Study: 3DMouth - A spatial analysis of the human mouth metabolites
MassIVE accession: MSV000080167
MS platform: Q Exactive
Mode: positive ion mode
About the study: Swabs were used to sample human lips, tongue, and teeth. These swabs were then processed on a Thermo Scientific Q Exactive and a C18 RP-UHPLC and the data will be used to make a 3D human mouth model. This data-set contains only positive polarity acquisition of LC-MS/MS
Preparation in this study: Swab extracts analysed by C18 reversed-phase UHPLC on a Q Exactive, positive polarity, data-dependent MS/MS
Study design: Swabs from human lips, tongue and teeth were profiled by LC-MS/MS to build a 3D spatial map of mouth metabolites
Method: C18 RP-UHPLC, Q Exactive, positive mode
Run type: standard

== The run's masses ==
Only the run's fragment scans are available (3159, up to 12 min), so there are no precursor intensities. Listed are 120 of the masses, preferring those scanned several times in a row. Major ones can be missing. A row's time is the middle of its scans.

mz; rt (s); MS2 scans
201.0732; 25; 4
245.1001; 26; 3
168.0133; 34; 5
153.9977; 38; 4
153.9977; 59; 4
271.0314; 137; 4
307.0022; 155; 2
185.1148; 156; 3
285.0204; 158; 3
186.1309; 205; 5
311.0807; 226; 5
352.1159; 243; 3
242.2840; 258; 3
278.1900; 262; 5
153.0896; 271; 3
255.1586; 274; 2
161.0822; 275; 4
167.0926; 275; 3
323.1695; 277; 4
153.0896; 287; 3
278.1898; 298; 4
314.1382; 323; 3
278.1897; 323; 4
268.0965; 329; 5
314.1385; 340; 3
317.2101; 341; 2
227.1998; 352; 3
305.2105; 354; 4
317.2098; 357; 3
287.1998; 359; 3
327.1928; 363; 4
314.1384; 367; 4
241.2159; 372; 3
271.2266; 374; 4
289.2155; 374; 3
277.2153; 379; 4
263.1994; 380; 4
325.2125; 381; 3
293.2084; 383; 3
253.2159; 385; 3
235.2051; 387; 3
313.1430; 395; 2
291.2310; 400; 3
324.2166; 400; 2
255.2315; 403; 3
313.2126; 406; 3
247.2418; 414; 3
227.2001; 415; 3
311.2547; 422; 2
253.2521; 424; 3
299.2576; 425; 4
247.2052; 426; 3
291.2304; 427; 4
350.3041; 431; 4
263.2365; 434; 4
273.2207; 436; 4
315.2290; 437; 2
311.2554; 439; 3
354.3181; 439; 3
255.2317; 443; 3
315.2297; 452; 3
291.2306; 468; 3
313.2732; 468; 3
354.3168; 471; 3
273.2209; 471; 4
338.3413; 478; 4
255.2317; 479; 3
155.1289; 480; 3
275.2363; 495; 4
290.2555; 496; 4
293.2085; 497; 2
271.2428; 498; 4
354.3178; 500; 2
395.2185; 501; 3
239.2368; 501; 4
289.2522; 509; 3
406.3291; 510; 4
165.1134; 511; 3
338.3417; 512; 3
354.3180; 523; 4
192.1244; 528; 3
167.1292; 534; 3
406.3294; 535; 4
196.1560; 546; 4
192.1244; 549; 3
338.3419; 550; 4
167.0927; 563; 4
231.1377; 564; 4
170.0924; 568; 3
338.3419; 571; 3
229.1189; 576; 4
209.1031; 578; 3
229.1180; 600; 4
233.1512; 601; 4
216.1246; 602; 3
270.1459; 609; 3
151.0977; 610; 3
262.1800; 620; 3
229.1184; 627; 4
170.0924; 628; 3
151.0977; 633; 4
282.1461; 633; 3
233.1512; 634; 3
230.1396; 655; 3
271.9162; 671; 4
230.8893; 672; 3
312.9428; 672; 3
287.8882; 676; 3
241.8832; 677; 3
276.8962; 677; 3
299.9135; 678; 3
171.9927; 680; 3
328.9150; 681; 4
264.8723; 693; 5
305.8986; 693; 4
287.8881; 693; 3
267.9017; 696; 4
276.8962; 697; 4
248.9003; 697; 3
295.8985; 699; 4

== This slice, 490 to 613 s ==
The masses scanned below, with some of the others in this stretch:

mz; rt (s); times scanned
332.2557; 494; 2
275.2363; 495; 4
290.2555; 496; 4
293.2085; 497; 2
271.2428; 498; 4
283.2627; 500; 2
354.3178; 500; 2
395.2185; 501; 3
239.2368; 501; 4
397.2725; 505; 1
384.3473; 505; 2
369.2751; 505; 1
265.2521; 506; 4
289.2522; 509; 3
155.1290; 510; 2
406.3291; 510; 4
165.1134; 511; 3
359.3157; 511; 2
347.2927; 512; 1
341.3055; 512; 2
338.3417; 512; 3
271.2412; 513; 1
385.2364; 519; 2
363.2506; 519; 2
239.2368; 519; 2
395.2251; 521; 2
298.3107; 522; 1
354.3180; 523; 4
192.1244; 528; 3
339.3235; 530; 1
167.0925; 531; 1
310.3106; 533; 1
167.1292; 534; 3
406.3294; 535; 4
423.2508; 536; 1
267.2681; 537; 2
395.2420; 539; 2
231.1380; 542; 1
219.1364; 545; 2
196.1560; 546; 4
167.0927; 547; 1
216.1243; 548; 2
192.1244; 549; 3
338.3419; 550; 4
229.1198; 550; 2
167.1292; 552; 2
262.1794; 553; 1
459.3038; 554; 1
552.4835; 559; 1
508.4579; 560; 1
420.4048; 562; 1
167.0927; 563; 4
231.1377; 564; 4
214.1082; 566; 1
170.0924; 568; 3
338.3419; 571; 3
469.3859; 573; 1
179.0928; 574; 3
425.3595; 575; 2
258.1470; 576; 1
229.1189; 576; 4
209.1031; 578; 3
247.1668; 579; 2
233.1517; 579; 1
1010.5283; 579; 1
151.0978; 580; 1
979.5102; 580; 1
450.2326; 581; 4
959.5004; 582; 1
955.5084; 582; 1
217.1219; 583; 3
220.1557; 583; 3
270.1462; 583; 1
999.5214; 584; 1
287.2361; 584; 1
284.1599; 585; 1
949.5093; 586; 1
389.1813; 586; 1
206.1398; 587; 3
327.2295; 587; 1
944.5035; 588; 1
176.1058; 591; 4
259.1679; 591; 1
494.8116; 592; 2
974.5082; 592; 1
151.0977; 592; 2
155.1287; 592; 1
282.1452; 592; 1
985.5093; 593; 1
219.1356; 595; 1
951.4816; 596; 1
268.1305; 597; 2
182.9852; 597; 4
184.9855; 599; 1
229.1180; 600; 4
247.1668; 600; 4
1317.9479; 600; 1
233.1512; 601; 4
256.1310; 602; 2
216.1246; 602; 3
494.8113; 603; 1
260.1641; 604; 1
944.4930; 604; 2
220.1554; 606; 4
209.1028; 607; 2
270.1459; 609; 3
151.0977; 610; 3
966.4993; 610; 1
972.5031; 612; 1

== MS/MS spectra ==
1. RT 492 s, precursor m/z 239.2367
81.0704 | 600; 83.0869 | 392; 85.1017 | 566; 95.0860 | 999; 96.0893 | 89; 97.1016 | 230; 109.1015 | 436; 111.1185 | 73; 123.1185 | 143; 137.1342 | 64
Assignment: Peaks explained: 95.0860 C7H11+, 81.0704 C6H9+. The ion is C16H31O+.

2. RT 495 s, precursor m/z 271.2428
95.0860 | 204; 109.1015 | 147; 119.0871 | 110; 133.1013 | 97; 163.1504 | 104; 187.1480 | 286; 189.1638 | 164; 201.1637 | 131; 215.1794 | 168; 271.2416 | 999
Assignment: The ion is C20H31+.

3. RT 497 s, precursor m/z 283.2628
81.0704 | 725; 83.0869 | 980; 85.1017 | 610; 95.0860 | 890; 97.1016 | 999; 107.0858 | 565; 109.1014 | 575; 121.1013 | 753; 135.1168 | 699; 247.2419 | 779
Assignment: The ion is C18H35O2+.

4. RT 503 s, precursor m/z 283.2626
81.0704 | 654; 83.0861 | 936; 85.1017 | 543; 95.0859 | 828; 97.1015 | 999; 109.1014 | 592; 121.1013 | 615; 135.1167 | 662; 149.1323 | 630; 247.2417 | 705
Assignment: Fragment formulas: 97.1015 C7H13+, 95.0859 C7H11+, 83.0861 C6H11+. The ion is C18H35O2+.

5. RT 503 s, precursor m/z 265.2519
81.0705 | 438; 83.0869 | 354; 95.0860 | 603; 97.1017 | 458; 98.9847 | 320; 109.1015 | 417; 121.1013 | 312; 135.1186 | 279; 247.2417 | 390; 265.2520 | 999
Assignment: Fragments: 97.1017 C7H13+, 95.0860 C7H11+. The ion is C18H33O+.

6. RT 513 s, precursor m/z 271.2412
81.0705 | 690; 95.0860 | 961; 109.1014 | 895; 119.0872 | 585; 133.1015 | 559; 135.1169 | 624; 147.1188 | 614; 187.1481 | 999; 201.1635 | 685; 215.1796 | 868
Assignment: Precursor loses C4H8 to 215.1796. Tentative formulas, best first: C20H31+, score 0.55. If C20H31+: fragment formulas: 187.1481 C14H19+, 95.0860 C7H11+.

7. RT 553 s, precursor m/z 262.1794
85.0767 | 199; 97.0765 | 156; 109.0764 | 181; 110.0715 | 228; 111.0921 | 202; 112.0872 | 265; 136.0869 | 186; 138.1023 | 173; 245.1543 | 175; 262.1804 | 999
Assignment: Precursor loses NH3 to 245.1543. Ion formula probably C16H24NO2+.

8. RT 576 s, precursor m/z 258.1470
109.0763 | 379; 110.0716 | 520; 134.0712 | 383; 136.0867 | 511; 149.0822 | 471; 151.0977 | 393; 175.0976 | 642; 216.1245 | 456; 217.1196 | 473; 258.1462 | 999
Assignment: Fragments with one fitting formula: 136.0867 C7H10N3+, 110.0716 C5H8N3+, 109.0763 C6H9N2+. Commonly read as 110.0716 (histidine immonium), though other structures fit. Tentative formulas, best first: C12H16N7+, score 0.29.

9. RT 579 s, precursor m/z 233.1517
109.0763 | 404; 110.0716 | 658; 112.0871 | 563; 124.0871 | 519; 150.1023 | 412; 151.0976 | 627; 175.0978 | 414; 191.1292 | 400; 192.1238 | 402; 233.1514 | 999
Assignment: Ion formula probably C11H17N6+. This ion alone may not settle the call.

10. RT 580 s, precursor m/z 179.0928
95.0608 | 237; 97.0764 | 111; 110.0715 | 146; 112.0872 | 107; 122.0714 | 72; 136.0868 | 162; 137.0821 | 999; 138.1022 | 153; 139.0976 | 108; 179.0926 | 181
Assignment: Precursor loses C2H2O to 137.0821, HNCO to 136.0868. Assigned ions: 137.0821 C6H9N4+, 136.0868 C7H10N3+, 95.0608 C5H7N2+. Ion C8H11N4O+, likely [M+H]+ of C8H10N4O; structure open.

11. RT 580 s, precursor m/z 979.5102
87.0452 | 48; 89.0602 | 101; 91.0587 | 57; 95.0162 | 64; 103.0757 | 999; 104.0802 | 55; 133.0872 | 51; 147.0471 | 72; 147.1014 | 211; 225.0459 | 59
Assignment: Fragments with one fitting formula: 133.0872 C6H13O3+, 103.0757 C5H11O2+, 89.0602 C4H9O2+.

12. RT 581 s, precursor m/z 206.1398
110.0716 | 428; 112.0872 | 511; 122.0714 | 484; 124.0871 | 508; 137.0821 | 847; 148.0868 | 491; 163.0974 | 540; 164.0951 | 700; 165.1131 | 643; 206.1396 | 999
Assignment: Fragment formulas: 165.1131 C8H13N4+, 148.0868 C8H10N3+, 137.0821 C6H9N4+, 124.0871 C6H10N3+, 122.0714 C6H8N3+, 112.0872 C5H10N3+. Ion formula probably C10H16N5+.

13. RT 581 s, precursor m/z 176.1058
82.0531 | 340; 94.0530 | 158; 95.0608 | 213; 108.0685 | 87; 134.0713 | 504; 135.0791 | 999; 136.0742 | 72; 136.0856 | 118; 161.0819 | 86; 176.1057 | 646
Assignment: Fragments with one fitting formula: 134.0713 C7H8N3+.

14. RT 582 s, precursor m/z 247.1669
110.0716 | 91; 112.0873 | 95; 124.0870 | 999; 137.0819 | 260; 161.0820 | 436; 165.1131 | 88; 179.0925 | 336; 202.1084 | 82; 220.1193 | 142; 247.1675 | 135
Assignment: The ion is C12H19N6+. This scan alone may not settle the call.

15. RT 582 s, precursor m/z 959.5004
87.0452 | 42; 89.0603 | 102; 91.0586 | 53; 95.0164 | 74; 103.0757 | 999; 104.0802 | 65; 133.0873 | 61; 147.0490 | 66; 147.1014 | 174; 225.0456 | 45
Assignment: Fragments with one fitting formula: 103.0757 C5H11O2+, 89.0603 C4H9O2+.

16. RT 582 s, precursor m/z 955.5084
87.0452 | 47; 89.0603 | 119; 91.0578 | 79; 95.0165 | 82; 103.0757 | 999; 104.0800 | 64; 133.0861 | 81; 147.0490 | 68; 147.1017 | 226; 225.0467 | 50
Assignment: Fragments with one fitting formula: 103.0757 C5H11O2+, 89.0603 C4H9O2+.

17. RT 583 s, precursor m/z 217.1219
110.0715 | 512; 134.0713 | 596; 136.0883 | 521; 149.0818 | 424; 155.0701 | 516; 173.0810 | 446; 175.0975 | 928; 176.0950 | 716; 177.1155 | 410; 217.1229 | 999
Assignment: Ion formula probably C14H17O2+. This spectrum alone may not be enough to confirm it. Much of the strong signal is not assigned to this ion.

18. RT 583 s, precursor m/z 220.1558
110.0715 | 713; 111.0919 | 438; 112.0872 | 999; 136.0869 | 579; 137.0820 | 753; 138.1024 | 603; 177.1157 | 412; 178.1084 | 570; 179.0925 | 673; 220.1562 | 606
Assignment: Ion formula probably C11H18N5+.

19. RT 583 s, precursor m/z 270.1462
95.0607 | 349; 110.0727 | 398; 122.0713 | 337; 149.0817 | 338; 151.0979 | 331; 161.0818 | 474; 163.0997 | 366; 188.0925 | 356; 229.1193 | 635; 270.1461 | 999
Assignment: Fragments with one fitting formula: 122.0713 C6H8N3+, 95.0607 C5H7N2+.

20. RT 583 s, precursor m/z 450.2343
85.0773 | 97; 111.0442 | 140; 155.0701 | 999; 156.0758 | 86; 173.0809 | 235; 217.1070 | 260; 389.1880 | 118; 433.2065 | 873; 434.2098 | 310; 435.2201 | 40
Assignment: Peaks explained: 433.2065 C20H33O10+, 217.1070 C10H17O5+, 155.0701 C8H11O3+. Likely 1,4,7,14,17,20-hexaoxacyclohexacosane-8,13,21,26-tetrone, O=C1CCCCC(=O)OCCOCCOC(=O)CCCCC(=O)OCCOCCO1 (C20H32O10, [M+NH4]+).
Chance of each structure for C20H32O10 [M+NH4]+: 1,4,7,14,17,20-hexaoxacyclohexacosane-8,13,21,26-tetrone, O=C1CCCCC(=O)OCCOCCOC(=O)CCCCC(=O)OCCOCCO1 (0.73); not listed (0.27)

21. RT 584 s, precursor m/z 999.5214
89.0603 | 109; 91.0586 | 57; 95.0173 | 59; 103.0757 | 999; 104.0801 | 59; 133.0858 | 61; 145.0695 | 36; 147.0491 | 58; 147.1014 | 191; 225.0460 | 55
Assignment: Fragments with one fitting formula: 103.0757 C5H11O2+, 89.0603 C4H9O2+.

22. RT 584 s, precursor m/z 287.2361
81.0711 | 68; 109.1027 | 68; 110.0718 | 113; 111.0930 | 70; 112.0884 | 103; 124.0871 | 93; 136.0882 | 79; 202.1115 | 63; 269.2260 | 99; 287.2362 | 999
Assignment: Precursor loses H2O to 269.2260. The ion is C20H31O+. This scan alone may not settle the call.

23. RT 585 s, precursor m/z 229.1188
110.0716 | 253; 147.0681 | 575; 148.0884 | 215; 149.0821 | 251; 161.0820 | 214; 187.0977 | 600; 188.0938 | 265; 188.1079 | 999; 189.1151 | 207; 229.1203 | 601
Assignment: Ion formula probably C11H13N6+.

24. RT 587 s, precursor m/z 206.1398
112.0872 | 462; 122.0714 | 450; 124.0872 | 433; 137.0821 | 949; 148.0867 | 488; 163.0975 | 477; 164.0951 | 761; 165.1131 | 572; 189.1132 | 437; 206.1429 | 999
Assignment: Precursor loses NH3 to 189.1132. Fragments with one fitting formula: 148.0867 C8H10N3+, 124.0872 C6H10N3+, 122.0714 C6H8N3+, 112.0872 C5H10N3+.

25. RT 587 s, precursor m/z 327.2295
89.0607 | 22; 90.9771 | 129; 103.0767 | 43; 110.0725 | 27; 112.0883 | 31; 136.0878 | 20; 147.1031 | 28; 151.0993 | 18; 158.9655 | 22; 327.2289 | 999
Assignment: The ion is C20H32NaO2+. This ion alone may not settle the call.

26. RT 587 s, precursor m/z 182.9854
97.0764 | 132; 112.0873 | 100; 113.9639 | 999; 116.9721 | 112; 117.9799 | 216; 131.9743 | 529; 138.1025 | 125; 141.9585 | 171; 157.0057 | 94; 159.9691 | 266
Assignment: Likely inorganic or metal-containing ion.

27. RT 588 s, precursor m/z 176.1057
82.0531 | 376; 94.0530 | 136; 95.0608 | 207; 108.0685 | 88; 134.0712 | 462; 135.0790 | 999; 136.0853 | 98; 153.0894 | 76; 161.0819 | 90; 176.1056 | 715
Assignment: Fragments with one fitting formula: 134.0712 C7H8N3+.

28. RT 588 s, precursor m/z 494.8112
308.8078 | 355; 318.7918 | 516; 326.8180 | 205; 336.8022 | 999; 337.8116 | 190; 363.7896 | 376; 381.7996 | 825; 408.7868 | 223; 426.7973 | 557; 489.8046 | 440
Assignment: Likely inorganic or metal-containing ion.

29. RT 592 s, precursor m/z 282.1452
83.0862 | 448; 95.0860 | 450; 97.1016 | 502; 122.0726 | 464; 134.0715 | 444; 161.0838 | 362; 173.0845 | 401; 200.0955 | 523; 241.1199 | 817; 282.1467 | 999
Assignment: Fragments with one fitting formula: 134.0715 C7H8N3+, 97.1016 C7H13+, 95.0860 C7H11+, 83.0862 C6H11+. Tentative formulas, best first: C13H20N3O4+, score 0.18.

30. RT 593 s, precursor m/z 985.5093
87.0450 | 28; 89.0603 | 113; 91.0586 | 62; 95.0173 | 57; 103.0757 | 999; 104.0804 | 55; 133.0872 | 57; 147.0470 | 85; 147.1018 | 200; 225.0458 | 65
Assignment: Fragments with one fitting formula: 133.0872 C6H13O3+, 89.0603 C4H9O2+.

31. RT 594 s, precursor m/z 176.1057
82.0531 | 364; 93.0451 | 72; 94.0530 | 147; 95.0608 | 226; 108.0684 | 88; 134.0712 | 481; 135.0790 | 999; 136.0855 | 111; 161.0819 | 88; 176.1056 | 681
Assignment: Fragments with one fitting formula: 134.0712 C7H8N3+.

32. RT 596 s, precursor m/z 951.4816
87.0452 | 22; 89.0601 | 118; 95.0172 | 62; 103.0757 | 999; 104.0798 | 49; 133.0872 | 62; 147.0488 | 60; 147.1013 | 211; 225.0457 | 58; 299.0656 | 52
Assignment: Fragments with one fitting formula: 133.0872 C6H13O3+, 89.0601 C4H9O2+.

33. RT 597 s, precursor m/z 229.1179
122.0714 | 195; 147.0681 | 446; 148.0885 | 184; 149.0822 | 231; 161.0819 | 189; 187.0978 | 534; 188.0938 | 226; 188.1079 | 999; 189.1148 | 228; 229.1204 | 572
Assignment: Fragments with one fitting formula: 122.0714 C6H8N3+.

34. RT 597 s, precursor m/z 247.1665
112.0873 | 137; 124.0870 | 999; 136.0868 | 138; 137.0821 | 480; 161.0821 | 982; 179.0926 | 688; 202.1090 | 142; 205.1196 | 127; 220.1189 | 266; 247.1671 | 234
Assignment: Precursor loses C3H6 to 205.1196, C2H7N to 202.1090. Ion formula probably C12H19N6+. This spectrum alone may not be enough to confirm it.

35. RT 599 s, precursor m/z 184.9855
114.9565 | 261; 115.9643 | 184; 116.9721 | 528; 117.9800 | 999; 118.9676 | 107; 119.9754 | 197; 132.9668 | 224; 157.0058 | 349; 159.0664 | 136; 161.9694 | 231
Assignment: Likely inorganic or metal-containing ion.

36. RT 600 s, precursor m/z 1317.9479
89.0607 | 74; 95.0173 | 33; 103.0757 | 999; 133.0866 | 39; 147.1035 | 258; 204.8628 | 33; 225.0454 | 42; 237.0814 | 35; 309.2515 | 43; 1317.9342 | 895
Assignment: Fragments with one fitting formula: 103.0757 C5H11O2+, 89.0607 C4H9O2+.

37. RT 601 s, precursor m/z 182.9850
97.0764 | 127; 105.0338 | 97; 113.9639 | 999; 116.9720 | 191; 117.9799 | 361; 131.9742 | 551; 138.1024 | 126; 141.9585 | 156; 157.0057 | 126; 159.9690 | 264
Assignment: Likely inorganic or metal-containing ion.

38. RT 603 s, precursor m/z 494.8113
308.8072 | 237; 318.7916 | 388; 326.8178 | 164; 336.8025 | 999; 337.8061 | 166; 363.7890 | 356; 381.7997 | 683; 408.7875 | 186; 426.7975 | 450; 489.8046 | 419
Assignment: Likely inorganic or metal-containing ion.

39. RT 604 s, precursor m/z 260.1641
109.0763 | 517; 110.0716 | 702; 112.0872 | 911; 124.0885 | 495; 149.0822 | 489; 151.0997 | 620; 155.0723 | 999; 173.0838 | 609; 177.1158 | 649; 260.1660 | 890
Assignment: Fragments with one fitting formula: 112.0872 C5H10N3+, 110.0716 C5H8N3+, 109.0763 C6H9N2+. Commonly read as 110.0716 (histidine immonium), though other structures fit.

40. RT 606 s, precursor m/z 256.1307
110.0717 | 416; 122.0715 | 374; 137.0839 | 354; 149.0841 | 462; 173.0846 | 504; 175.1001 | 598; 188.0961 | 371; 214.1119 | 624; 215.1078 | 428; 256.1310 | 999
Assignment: Fragments with one fitting formula: 122.0715 C6H8N3+, 110.0717 C5H8N3+. Commonly read as 110.0717 (histidine immonium), though other structures fit.

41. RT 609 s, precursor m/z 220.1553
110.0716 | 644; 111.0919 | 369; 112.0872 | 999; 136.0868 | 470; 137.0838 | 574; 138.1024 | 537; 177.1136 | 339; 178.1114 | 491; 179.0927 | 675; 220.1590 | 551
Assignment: Fragments with one fitting formula: 138.1024 C7H12N3+, 136.0868 C7H10N3+, 112.0872 C5H10N3+, 111.0919 C6H11N2+, 110.0716 C5H8N3+. Commonly read as 110.0716 (histidine immonium), though other structures fit.

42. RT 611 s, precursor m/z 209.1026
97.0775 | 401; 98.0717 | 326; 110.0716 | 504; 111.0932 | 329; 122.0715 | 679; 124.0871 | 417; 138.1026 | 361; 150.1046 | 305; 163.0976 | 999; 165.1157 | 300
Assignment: Precursor loses CH2O2 to 163.0976. Ion formula probably C9H13N4O2+.

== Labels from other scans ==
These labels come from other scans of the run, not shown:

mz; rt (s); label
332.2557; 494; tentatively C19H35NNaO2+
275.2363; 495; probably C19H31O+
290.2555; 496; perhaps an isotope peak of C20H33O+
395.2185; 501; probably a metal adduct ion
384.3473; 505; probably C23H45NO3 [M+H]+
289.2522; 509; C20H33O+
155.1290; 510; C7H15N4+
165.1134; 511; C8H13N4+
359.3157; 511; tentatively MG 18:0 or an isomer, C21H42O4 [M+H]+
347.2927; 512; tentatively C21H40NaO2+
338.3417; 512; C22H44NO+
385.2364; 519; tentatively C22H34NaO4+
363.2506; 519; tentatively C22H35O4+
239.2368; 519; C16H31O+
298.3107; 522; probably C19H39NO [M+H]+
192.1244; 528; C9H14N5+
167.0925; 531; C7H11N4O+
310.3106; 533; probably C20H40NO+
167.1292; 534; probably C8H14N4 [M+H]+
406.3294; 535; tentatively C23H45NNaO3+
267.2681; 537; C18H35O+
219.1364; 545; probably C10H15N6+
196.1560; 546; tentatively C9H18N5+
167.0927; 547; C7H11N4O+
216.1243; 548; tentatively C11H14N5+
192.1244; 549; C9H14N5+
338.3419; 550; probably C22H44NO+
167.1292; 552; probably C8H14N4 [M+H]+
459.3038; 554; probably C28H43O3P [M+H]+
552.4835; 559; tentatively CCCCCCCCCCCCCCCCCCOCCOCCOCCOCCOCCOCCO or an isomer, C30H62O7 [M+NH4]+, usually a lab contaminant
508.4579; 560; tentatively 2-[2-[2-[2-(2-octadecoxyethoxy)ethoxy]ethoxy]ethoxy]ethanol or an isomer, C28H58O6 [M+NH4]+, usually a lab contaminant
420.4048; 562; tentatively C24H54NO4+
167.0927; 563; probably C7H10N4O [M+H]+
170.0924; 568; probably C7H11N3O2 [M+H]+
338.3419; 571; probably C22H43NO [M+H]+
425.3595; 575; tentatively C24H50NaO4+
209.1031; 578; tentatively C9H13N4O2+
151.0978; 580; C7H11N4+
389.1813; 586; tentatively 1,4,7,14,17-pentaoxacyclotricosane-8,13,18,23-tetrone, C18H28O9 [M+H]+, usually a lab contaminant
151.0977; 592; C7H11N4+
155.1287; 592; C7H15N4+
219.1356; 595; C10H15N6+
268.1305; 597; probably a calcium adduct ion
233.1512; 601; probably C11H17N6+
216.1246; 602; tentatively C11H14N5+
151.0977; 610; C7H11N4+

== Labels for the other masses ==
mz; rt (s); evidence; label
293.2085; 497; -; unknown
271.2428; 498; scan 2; C20H31+
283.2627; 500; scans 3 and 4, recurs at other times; C18H35O2+ (perhaps background, or a peak's tail)
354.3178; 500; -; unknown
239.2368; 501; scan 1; C16H31O+
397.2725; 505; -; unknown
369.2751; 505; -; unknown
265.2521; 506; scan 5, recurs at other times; C18H33O+ (perhaps background, or a peak's tail)
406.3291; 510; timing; probably [M+Na]+ of the molecule that gives 384.3473 (C23H45NO3)
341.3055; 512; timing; probably [M+H-H2O]+ of the molecule that gives 359.3157 (tentatively MG 18:0 or an isomer)
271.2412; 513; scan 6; unknown
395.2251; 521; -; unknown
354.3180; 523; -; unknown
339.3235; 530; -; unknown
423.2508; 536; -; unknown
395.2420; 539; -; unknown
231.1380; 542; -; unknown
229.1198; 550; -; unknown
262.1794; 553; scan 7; tentatively C16H24NO2+
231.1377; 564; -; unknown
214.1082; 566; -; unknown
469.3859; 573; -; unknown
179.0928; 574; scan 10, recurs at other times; probably C8H10N4O [M+H]+ (perhaps background, or a peak's tail)
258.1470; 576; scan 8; unknown
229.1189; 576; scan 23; tentatively C11H13N6+
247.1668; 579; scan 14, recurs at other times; probably C12H19N6+ (perhaps background, or a peak's tail)
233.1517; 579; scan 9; tentatively C11H17N6+
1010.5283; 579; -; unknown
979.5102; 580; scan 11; unknown
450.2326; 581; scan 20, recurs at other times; likely 1,4,7,14,17,20-hexaoxacyclohexacosane-8,13,21,26-tetrone, C20H32O10 [M+NH4]+, usually a lab contaminant (perhaps background, or a peak's tail)
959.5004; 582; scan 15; unknown
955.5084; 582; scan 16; unknown
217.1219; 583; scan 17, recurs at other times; tentatively C14H17O2+ (the spectrum may be mixed) (perhaps background, or a peak's tail)
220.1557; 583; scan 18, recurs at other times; tentatively C11H18N5+ (perhaps background, or a peak's tail)
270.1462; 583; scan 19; unknown
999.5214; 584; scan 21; unknown
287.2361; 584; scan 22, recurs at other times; probably C20H31O+ (perhaps background, or a peak's tail)
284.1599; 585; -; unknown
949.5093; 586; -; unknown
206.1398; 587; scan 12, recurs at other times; tentatively C10H16N5+ (perhaps background, or a peak's tail)
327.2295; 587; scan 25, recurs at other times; probably C20H32NaO2+ (perhaps background, or a peak's tail)
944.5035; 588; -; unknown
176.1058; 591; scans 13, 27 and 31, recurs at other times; unknown (perhaps background, or a peak's tail)
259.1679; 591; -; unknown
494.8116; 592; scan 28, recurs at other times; probably an inorganic or metal-containing ion (perhaps background, or a peak's tail)
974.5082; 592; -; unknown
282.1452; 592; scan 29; unknown
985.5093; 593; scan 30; unknown
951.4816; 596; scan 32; unknown
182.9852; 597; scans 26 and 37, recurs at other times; probably an inorganic or metal-containing ion (perhaps background, or a peak's tail)
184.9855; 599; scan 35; probably an inorganic or metal-containing ion
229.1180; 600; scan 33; unknown
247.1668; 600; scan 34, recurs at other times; tentatively C12H19N6+ (perhaps background, or a peak's tail)
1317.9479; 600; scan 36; unknown
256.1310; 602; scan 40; unknown
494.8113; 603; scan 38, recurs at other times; probably an inorganic or metal-containing ion (perhaps background, or a peak's tail)
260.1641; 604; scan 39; unknown
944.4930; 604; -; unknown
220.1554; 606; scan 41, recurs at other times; unknown (perhaps background, or a peak's tail)
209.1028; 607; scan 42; tentatively C9H13N4O2+
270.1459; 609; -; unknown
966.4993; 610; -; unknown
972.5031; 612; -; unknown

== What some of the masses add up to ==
- At 505 s, 2 masses probably come from one molecule, C23H45NO3: 384.3473 [M+H]+ and 406.3291 [M+Na]+.
- At 511 s, 2 masses probably come from one molecule, tentatively MG 18:0 or an isomer (C21H42O4): 359.3157 [M+H]+ and 341.3055 [M+H-H2O]+.